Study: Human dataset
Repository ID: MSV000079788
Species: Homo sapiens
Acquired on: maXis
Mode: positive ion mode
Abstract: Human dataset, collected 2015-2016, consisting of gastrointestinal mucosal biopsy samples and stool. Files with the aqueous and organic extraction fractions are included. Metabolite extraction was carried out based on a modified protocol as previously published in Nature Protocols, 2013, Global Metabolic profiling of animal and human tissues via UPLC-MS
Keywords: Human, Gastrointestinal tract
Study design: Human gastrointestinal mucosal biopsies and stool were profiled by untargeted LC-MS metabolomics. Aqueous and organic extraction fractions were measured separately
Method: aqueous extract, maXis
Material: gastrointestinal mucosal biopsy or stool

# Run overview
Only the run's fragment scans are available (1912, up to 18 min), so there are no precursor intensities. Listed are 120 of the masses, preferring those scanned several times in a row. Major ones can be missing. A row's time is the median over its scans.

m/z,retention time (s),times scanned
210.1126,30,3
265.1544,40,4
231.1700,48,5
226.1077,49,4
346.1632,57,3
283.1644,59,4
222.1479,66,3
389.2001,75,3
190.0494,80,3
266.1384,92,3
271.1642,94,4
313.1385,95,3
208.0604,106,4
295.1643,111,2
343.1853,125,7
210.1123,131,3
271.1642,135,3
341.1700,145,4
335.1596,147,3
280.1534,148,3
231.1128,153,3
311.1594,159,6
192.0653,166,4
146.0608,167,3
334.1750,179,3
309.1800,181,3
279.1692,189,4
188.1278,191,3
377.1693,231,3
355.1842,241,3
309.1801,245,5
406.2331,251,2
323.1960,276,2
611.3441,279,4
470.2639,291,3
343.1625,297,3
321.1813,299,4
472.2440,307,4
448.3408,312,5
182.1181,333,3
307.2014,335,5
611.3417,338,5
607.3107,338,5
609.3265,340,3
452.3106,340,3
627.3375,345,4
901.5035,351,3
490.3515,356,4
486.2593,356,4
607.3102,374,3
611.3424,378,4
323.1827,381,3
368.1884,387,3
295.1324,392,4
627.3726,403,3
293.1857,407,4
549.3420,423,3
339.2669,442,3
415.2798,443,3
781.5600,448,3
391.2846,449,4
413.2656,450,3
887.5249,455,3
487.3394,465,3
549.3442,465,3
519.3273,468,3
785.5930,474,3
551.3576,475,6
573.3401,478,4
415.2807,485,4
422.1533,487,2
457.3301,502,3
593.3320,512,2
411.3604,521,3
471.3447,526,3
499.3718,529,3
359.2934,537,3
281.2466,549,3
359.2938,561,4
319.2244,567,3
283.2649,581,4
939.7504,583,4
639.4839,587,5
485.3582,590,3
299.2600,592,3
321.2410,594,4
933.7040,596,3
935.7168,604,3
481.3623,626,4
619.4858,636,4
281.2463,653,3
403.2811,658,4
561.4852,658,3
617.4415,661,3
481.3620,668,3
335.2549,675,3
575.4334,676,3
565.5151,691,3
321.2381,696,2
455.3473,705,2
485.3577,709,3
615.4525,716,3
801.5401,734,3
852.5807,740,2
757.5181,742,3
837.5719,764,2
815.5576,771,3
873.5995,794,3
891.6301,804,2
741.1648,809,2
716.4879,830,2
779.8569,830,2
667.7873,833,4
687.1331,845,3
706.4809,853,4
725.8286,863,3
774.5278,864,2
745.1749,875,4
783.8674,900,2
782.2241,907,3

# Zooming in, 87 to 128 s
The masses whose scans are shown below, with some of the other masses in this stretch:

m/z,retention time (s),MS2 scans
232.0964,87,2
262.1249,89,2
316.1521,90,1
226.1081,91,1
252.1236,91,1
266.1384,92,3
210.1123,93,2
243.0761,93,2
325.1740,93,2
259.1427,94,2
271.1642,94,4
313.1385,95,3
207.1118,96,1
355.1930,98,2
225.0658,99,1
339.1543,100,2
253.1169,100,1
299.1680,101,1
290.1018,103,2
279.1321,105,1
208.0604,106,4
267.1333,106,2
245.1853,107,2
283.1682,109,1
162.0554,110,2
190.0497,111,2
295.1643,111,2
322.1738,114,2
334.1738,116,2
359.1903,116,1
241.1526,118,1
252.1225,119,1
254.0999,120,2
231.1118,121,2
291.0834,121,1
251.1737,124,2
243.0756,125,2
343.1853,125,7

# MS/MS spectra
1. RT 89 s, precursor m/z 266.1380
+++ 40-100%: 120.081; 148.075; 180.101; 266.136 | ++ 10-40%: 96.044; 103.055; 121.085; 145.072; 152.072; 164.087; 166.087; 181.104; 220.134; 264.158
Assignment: Losses from the precursor: CH2O2 to 220.134, C6H10O4 to 120.081. Ranked ion formulas (unconfirmed): C14H20NO4+, score 0.91. The first would be C14H19NO4 as [M+H]+. Under C14H20NO4+: fragments: 220.134 C13H18NO2+, 180.101 C10H14NO2+, 148.075 C9H10NO+, 120.081 C8H10N+, 103.055 C8H7+, 96.044 C5H6NO+. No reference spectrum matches.

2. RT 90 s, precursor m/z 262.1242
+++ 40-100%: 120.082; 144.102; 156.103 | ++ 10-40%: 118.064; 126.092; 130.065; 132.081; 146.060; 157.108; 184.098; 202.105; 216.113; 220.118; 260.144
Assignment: Losses from the precursor: C2H4O2 to 202.105. By mass alone: 132.081 C9H10N+, 130.065 C9H8N+, 126.092 C7H12NO+. Commonly read as 130.065 (indole methylene), though other structures fit. Formula: undetermined. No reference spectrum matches.

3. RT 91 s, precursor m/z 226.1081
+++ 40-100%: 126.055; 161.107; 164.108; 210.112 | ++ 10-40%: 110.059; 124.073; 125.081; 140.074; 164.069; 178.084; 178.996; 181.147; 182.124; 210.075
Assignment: Ion formula probably C11H16NO4+. A better scan would help confirm this. Much of the strong signal is not assigned to this ion.

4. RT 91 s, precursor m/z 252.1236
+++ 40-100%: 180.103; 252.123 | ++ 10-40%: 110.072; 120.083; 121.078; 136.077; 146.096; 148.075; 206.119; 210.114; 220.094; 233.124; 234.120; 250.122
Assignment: Ion formula probably C13H18NO4+. A better scan would help confirm this. Much of the strong signal is not assigned to this ion.

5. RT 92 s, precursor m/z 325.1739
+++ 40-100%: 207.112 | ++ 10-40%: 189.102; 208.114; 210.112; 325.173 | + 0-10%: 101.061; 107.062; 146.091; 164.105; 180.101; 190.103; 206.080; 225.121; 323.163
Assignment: Ion formula probably C16H25N2O5+. A better scan would help confirm this. Estimated probability 0.79.
Annotated peaks:
m/z 180.101 C10H14NO2+
m/z 189.102 C11H13N2O+
m/z 206.080 C11H12NO3+
m/z 207.112 C11H15N2O2+
m/z 210.112 C11H16NO3+
m/z 325.173 C16H25N2O5+ precursor

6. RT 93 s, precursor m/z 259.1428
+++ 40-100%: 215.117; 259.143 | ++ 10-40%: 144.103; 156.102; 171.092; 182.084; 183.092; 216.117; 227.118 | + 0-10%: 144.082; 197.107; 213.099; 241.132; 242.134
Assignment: Ion formula probably C15H19N2O2+. Estimated probability 0.65.
Annotated peaks:
m/z 144.082 C10H10N+
m/z 144.103 C7H14NO2+
m/z 156.102 C8H14NO2+
m/z 171.092 C11H11N2+
m/z 182.084 C12H10N2+•
m/z 183.092 C12H11N2+
m/z 197.107 C13H13N2+
m/z 215.117 C13H15N2O+
m/z 227.118 C14H15N2O+
m/z 259.143 C15H19N2O2+ precursor

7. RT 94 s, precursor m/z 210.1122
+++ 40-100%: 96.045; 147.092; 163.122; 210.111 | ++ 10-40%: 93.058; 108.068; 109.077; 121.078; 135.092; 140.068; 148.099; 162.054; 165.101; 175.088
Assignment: The ion is C11H16NO3+. Much of the strong signal is not assigned to this ion.

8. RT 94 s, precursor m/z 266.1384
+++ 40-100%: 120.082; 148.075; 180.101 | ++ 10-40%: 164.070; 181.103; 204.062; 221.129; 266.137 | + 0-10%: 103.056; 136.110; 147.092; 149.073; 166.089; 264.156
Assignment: The ion is C14H20NO4+. Estimated probability 0.94.
Annotated peaks:
m/z 120.082 C8H10N+
m/z 148.075 C9H10NO+
m/z 164.070 C9H10NO2+
m/z 180.101 C10H14NO2+
m/z 266.137 C14H20NO4+ precursor

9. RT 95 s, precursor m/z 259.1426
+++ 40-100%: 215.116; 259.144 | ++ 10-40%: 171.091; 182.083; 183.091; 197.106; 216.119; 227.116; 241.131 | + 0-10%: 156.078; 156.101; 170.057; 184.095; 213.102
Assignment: Ion formula probably C15H19N2O2+. A better scan would help confirm this.

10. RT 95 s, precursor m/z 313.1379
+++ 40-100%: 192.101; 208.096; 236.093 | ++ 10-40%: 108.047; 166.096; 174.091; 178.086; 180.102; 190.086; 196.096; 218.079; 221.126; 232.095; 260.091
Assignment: Ion formula probably C14H21N2O6+. A better scan would help confirm this. Estimated probability 0.80.
Annotated peaks:
m/z 174.091 C11H12NO+
m/z 178.086 C10H12NO2+
m/z 180.102 C10H14NO2+
m/z 190.086 C11H12NO2+
m/z 192.101 C11H14NO2+
m/z 196.096 C10H14NO3+
m/z 208.096 C11H14NO3+
m/z 236.093 C12H14NO4+
m/z 260.091 C14H14NO4+

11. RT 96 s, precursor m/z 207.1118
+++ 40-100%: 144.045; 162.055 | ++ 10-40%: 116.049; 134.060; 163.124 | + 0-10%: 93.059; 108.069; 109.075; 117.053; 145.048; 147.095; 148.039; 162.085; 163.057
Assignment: C11H15N2O2+; most likely C11H14N2O2 as [M+H]+. No structure assigned. Estimated probability 0.83.
Annotated peaks:
m/z 116.049 C8H6N+
m/z 134.060 C8H8NO+
m/z 144.045 C9H6NO+
m/z 148.039 C8H6NO2+
m/z 162.055 C9H8NO2+
m/z 163.124 C10H15N2+

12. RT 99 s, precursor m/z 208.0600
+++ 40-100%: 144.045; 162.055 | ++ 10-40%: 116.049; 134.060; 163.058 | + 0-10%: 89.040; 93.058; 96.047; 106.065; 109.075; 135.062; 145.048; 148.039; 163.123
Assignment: C10H10NO4+; most likely C10H9NO4 as [M+H]+. No structure assigned. Estimated probability 0.99. Likely class: Indoles and derivatives.
Annotated peaks:
m/z 116.049 C8H6N+
m/z 134.060 C8H8NO+
m/z 144.045 C9H6NO+
m/z 148.039 C8H6NO2+
m/z 162.055 C9H8NO2+
Candidates for C10H9NO4 [M+H]+, with the chance of each:
14% 2-(7-hydroxy-2-oxo-1,3-dihydroindol-3-yl)acetic acid, O=C(O)CC1C(=O)Nc2c(O)cccc21
5% 2-(6-hydroxy-2-oxo-1,3-dihydroindol-3-yl)acetic acid, O=C(O)CC1C(=O)Nc2cc(O)ccc21
3% 2-(5-hydroxy-2-oxo-1,3-dihydroindol-3-yl)acetic acid, O=C(O)CC1C(=O)Nc2ccc(O)cc21 (in silico)
78% none of these

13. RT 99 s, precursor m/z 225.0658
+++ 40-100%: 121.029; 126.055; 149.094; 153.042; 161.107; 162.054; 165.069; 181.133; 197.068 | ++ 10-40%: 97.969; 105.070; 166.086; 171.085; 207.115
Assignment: Formula: undetermined. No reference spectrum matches.

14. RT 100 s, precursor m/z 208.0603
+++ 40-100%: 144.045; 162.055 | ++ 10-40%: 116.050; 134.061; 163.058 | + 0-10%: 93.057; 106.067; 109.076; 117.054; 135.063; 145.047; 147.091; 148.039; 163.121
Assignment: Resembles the [M+H]+ spectrum of 2-oxo-1,2,3,4-tetrahydroquinoline-4-carboxylic acid (O=C1CC(C(=O)O)c2ccccc2N1, m/z 192.0655); the precursor differs by +O. That gives C10H9NO4 ([M+H]+). Likely change: an extra oxygen (hydroxylated or oxidized form). The scaffold is a hypothesis.
Annotated peaks:
m/z 134.061 C8H8NO+
m/z 144.045 C9H6NO+
m/z 148.039 C8H6NO2+
m/z 162.055 C9H8NO2+

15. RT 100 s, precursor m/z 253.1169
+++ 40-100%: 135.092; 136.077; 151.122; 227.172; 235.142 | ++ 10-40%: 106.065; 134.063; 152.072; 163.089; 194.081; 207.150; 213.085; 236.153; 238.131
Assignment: Ion formula probably C12H17N2O4+. The call may need more than this one scan.

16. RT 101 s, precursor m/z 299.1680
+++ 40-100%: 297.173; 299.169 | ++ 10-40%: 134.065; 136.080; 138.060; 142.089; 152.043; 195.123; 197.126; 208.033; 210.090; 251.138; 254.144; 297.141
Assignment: Formula: undetermined. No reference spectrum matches.

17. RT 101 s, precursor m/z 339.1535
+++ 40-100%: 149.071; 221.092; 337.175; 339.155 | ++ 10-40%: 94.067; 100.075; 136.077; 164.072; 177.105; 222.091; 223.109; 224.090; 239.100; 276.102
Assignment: Ion formula probably C16H23N2O6+. A better scan would help confirm this.

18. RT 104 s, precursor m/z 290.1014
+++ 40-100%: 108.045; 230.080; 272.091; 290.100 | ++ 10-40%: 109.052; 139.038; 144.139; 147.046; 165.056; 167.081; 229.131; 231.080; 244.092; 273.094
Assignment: Losses from the precursor: H2O to 272.091, C2H4O2 to 230.080. Formula: undetermined. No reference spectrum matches.

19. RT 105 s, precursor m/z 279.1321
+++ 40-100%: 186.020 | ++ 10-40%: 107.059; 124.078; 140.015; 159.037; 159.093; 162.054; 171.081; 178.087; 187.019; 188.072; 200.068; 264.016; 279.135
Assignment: Formula: undetermined. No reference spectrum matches.

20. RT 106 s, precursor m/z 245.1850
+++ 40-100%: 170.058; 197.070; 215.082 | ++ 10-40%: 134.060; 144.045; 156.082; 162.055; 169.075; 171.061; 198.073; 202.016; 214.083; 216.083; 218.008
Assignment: Formula: undetermined. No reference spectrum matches.

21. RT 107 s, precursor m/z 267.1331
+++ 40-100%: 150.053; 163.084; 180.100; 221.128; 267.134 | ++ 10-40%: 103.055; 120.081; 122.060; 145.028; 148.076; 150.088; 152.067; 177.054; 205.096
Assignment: Ion formula probably C13H19N2O4+. Estimated probability 0.57.
Annotated peaks:
m/z 120.081 C8H10N+
m/z 122.060 C7H8NO+
m/z 145.028 C9H5O2+
m/z 148.076 C9H10NO+
m/z 177.054 C10H9O3+
m/z 205.096 C11H13N2O2+
m/z 221.128 C12H17N2O2+
m/z 267.134 C13H19N2O4+ precursor

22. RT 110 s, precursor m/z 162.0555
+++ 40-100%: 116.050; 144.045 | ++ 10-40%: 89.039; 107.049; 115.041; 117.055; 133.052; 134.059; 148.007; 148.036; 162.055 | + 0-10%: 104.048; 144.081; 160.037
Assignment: The ion is C9H8NO2+. Estimated probability 1.00. Likely class: Quinolines and derivatives. May be an in-source fragment.
Annotated peaks:
m/z 89.039 C7H5+
m/z 107.049 C7H7O+
m/z 115.041 C8H5N+•
m/z 116.050 C8H6N+
m/z 133.052 C8H7NO+•
m/z 134.059 C8H8NO+
m/z 144.045 C9H6NO+
m/z 162.055 C9H8NO2+ precursor

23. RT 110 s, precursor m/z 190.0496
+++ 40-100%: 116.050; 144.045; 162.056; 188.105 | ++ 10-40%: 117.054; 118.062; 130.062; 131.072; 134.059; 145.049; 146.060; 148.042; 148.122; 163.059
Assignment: C10H8NO3+; most likely C10H7NO3 as [M+H]+. No structure assigned. Much of the strong signal is not assigned to this ion.

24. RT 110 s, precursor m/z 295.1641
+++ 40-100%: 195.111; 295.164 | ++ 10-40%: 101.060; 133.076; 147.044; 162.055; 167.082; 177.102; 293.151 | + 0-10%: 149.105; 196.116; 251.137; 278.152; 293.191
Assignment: Ion formula probably C15H23N2O4+.

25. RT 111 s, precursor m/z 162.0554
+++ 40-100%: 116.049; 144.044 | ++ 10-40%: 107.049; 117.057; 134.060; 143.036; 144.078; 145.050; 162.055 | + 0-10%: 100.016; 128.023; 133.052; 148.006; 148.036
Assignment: Ion formula probably C9H8NO2+. A better scan would help confirm this. Estimated probability 0.81.
Annotated peaks:
m/z 107.049 C7H7O+
m/z 116.049 C8H6N+
m/z 117.057 C8H7N+•
m/z 134.060 C8H8NO+
m/z 143.036 C9H5NO+•
m/z 144.044 C9H6NO+
m/z 162.055 C9H8NO2+ precursor

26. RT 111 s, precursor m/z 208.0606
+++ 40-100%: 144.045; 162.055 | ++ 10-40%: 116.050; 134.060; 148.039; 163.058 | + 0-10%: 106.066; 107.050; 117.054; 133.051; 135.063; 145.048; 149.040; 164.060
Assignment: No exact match. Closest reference: (2-oxo-2,3-dihydro-1H-indol-3-yl)acetic acid, O=C(O)CC1C(O)=Nc2ccccc21 ([M+H]+ 192.0655), shifted by +15.9949 (+O). Ion C10H10NO4+, neutral C10H9NO4. Most simply an extra oxygen (hydroxylated or oxidized form), position undetermined. The link is tentative.
Annotated peaks:
m/z 107.050 C7H7O+
m/z 134.060 C8H8NO+
m/z 144.045 C9H6NO+
m/z 148.039 C8H6NO2+
m/z 162.055 C9H8NO2+

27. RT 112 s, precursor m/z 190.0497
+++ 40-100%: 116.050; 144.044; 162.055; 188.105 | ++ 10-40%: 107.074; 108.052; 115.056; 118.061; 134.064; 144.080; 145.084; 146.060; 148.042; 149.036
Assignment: C10H8NO3+; most likely C10H7NO3 as [M+H]+. No structure assigned. Estimated probability 0.90.
Annotated peaks:
m/z 116.050 C8H6N+
m/z 144.044 C9H6NO+
m/z 146.060 C9H8NO+
m/z 162.055 C9H8NO2+

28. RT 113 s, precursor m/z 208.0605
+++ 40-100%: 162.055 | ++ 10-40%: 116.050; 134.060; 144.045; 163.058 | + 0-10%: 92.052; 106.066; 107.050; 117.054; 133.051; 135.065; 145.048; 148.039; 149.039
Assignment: C10H10NO4+; most likely C10H9NO4 as [M+H]+. No structure assigned. Estimated probability 1.00. Likely class: Indoles and derivatives.
Annotated peaks:
m/z 116.050 C8H6N+
m/z 134.060 C8H8NO+
m/z 144.045 C9H6NO+
m/z 148.039 C8H6NO2+
m/z 162.055 C9H8NO2+
Candidates for C10H9NO4 [M+H]+, with the chance of each:
14% 2-(7-hydroxy-2-oxo-1,3-dihydroindol-3-yl)acetic acid, O=C(O)CC1C(=O)Nc2c(O)cccc21
5% 2-(6-hydroxy-2-oxo-1,3-dihydroindol-3-yl)acetic acid, O=C(O)CC1C(=O)Nc2cc(O)ccc21
3% 2-(5-hydroxy-2-oxo-1,3-dihydroindol-3-yl)acetic acid, O=C(O)CC1C(=O)Nc2ccc(O)cc21 (in silico)
78% none of these

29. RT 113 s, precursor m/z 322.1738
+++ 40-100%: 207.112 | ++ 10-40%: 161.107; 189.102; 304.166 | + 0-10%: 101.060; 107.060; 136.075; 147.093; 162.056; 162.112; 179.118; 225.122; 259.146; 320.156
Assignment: Ion formula probably C16H24N3O4+. A better scan would help confirm this. Estimated probability 0.57.
Annotated peaks:
m/z 101.060 C5H9O2+
m/z 107.060 C6H7N2+
m/z 161.107 C10H13N2+
m/z 179.118 C10H15N2O+
m/z 189.102 C11H13N2O+
m/z 207.112 C11H15N2O2+
m/z 304.166 C16H22N3O3+

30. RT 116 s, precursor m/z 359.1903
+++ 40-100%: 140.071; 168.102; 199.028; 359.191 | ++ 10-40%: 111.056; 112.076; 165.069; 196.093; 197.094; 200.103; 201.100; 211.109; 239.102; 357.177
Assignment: By mass alone: 140.071 C7H10NO2+, 112.076 C6H10NO+, 111.056 C5H7N2O+. Formula: undetermined. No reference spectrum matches.

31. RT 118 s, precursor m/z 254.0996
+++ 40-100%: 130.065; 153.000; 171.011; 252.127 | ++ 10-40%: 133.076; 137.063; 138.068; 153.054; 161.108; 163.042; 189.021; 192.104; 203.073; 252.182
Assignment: By mass alone: 133.076 C8H9N2+, 130.065 C9H8N+. Commonly read as 130.065 (indole methylene), though other structures fit. Formula: undetermined. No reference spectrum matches.

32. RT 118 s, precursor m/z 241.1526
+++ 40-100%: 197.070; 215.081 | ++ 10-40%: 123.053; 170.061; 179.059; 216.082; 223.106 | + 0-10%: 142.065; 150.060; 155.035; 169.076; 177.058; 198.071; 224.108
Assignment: Formula: undetermined. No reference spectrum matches.

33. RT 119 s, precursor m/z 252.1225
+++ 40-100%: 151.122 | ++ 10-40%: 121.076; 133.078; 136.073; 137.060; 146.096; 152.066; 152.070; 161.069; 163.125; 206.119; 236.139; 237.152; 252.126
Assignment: Ion formula probably C13H18NO4+. Much of the strong signal is not assigned to this ion.

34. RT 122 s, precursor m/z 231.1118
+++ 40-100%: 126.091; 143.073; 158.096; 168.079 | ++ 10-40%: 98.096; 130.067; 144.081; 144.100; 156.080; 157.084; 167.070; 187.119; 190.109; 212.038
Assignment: C13H15N2O2+; most likely C13H14N2O2 as [M+H]+. No structure assigned.

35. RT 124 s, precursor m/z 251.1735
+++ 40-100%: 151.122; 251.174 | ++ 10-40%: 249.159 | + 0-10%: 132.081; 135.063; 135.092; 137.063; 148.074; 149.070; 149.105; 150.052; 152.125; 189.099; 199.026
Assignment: Ion formula probably C14H23N2O2+. A better scan would help confirm this. Estimated probability 0.78.
Annotated peaks:
m/z 132.081 C9H10N+
m/z 135.092 C8H11N2+
m/z 149.070 C8H9N2O+
m/z 151.122 C9H15N2+
m/z 251.174 C14H23N2O2+ precursor

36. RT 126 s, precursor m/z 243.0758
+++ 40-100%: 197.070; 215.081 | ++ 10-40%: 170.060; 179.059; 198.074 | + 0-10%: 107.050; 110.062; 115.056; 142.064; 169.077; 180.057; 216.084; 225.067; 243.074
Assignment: C13H11N2O3+; most likely C13H10N2O3 as [M+H]+. No structure assigned. Estimated probability 0.97.
Annotated peaks:
m/z 142.064 C10H8N+
m/z 169.077 C11H9N2+
m/z 170.060 C11H8NO+
m/z 179.059 C12H7N2+
m/z 197.070 C12H9N2O+
m/z 215.081 C12H11N2O2+
m/z 243.074 C13H11N2O3+ precursor
Candidates for C13H10N2O3 [M+H]+, with the chance of each:
8% Cc1nc(C(=O)O)cc2c1[nH]c1ccc(O)cc12 (in silico)
4% 5-(6-hydroxy-1H-indol-3-yl)-1H-pyrrole-2-carboxylic acid, O=C(O)c1ccc(-c2c[nH]c3cc(O)ccc23)[nH]1
3% Cc1nc(C(=O)O)cc2c1[nH]c1cc(O)ccc12 (in silico)
3% 5-(4-hydroxy-1H-indol-3-yl)-1H-pyrrole-2-carboxylic acid, O=C(O)c1ccc(-c2c[nH]c3cccc(O)c23)[nH]1
82% none of these

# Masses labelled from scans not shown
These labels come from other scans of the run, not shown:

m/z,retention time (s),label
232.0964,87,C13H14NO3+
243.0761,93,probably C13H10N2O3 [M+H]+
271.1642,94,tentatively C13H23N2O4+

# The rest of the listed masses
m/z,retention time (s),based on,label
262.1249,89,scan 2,unassigned
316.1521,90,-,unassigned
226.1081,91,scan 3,tentatively C11H16NO4+ (the spectrum may be mixed)
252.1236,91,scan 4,tentatively C13H18NO4+ (the spectrum may be mixed)
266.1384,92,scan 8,C14H20NO4+
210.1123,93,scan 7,probably C11H16NO3+ (the spectrum may be mixed)
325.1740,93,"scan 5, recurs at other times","tentatively C16H25N2O5+ (perhaps background, or a peak's tail)"
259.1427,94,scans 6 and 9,tentatively C15H19N2O2+
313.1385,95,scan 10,tentatively C14H21N2O6+
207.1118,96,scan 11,probably C11H14N2O2 [M+H]+
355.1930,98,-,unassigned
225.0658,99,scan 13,unassigned
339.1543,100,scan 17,tentatively C16H23N2O6+
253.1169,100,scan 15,tentatively C12H17N2O4+
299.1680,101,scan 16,unassigned
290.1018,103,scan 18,unassigned
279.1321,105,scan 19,unassigned
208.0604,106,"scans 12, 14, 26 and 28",probably C10H9NO4 [M+H]+
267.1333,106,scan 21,tentatively C13H19N2O4+
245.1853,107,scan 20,unassigned
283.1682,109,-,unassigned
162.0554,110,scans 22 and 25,C9H8NO2+
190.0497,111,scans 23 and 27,probably C10H7NO3 [M+H]+ (the spectrum may be mixed)
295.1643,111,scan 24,tentatively C15H23N2O4+
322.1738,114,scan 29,tentatively C16H24N3O4+
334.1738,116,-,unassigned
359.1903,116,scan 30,unassigned
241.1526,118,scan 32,unassigned
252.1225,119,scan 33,tentatively C13H18NO4+ (the spectrum may be mixed)
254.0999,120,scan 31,unassigned
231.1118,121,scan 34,probably C13H14N2O2 [M+H]+
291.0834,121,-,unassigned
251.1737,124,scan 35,tentatively C14H23N2O2+
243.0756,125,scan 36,probably C13H10N2O3 [M+H]+
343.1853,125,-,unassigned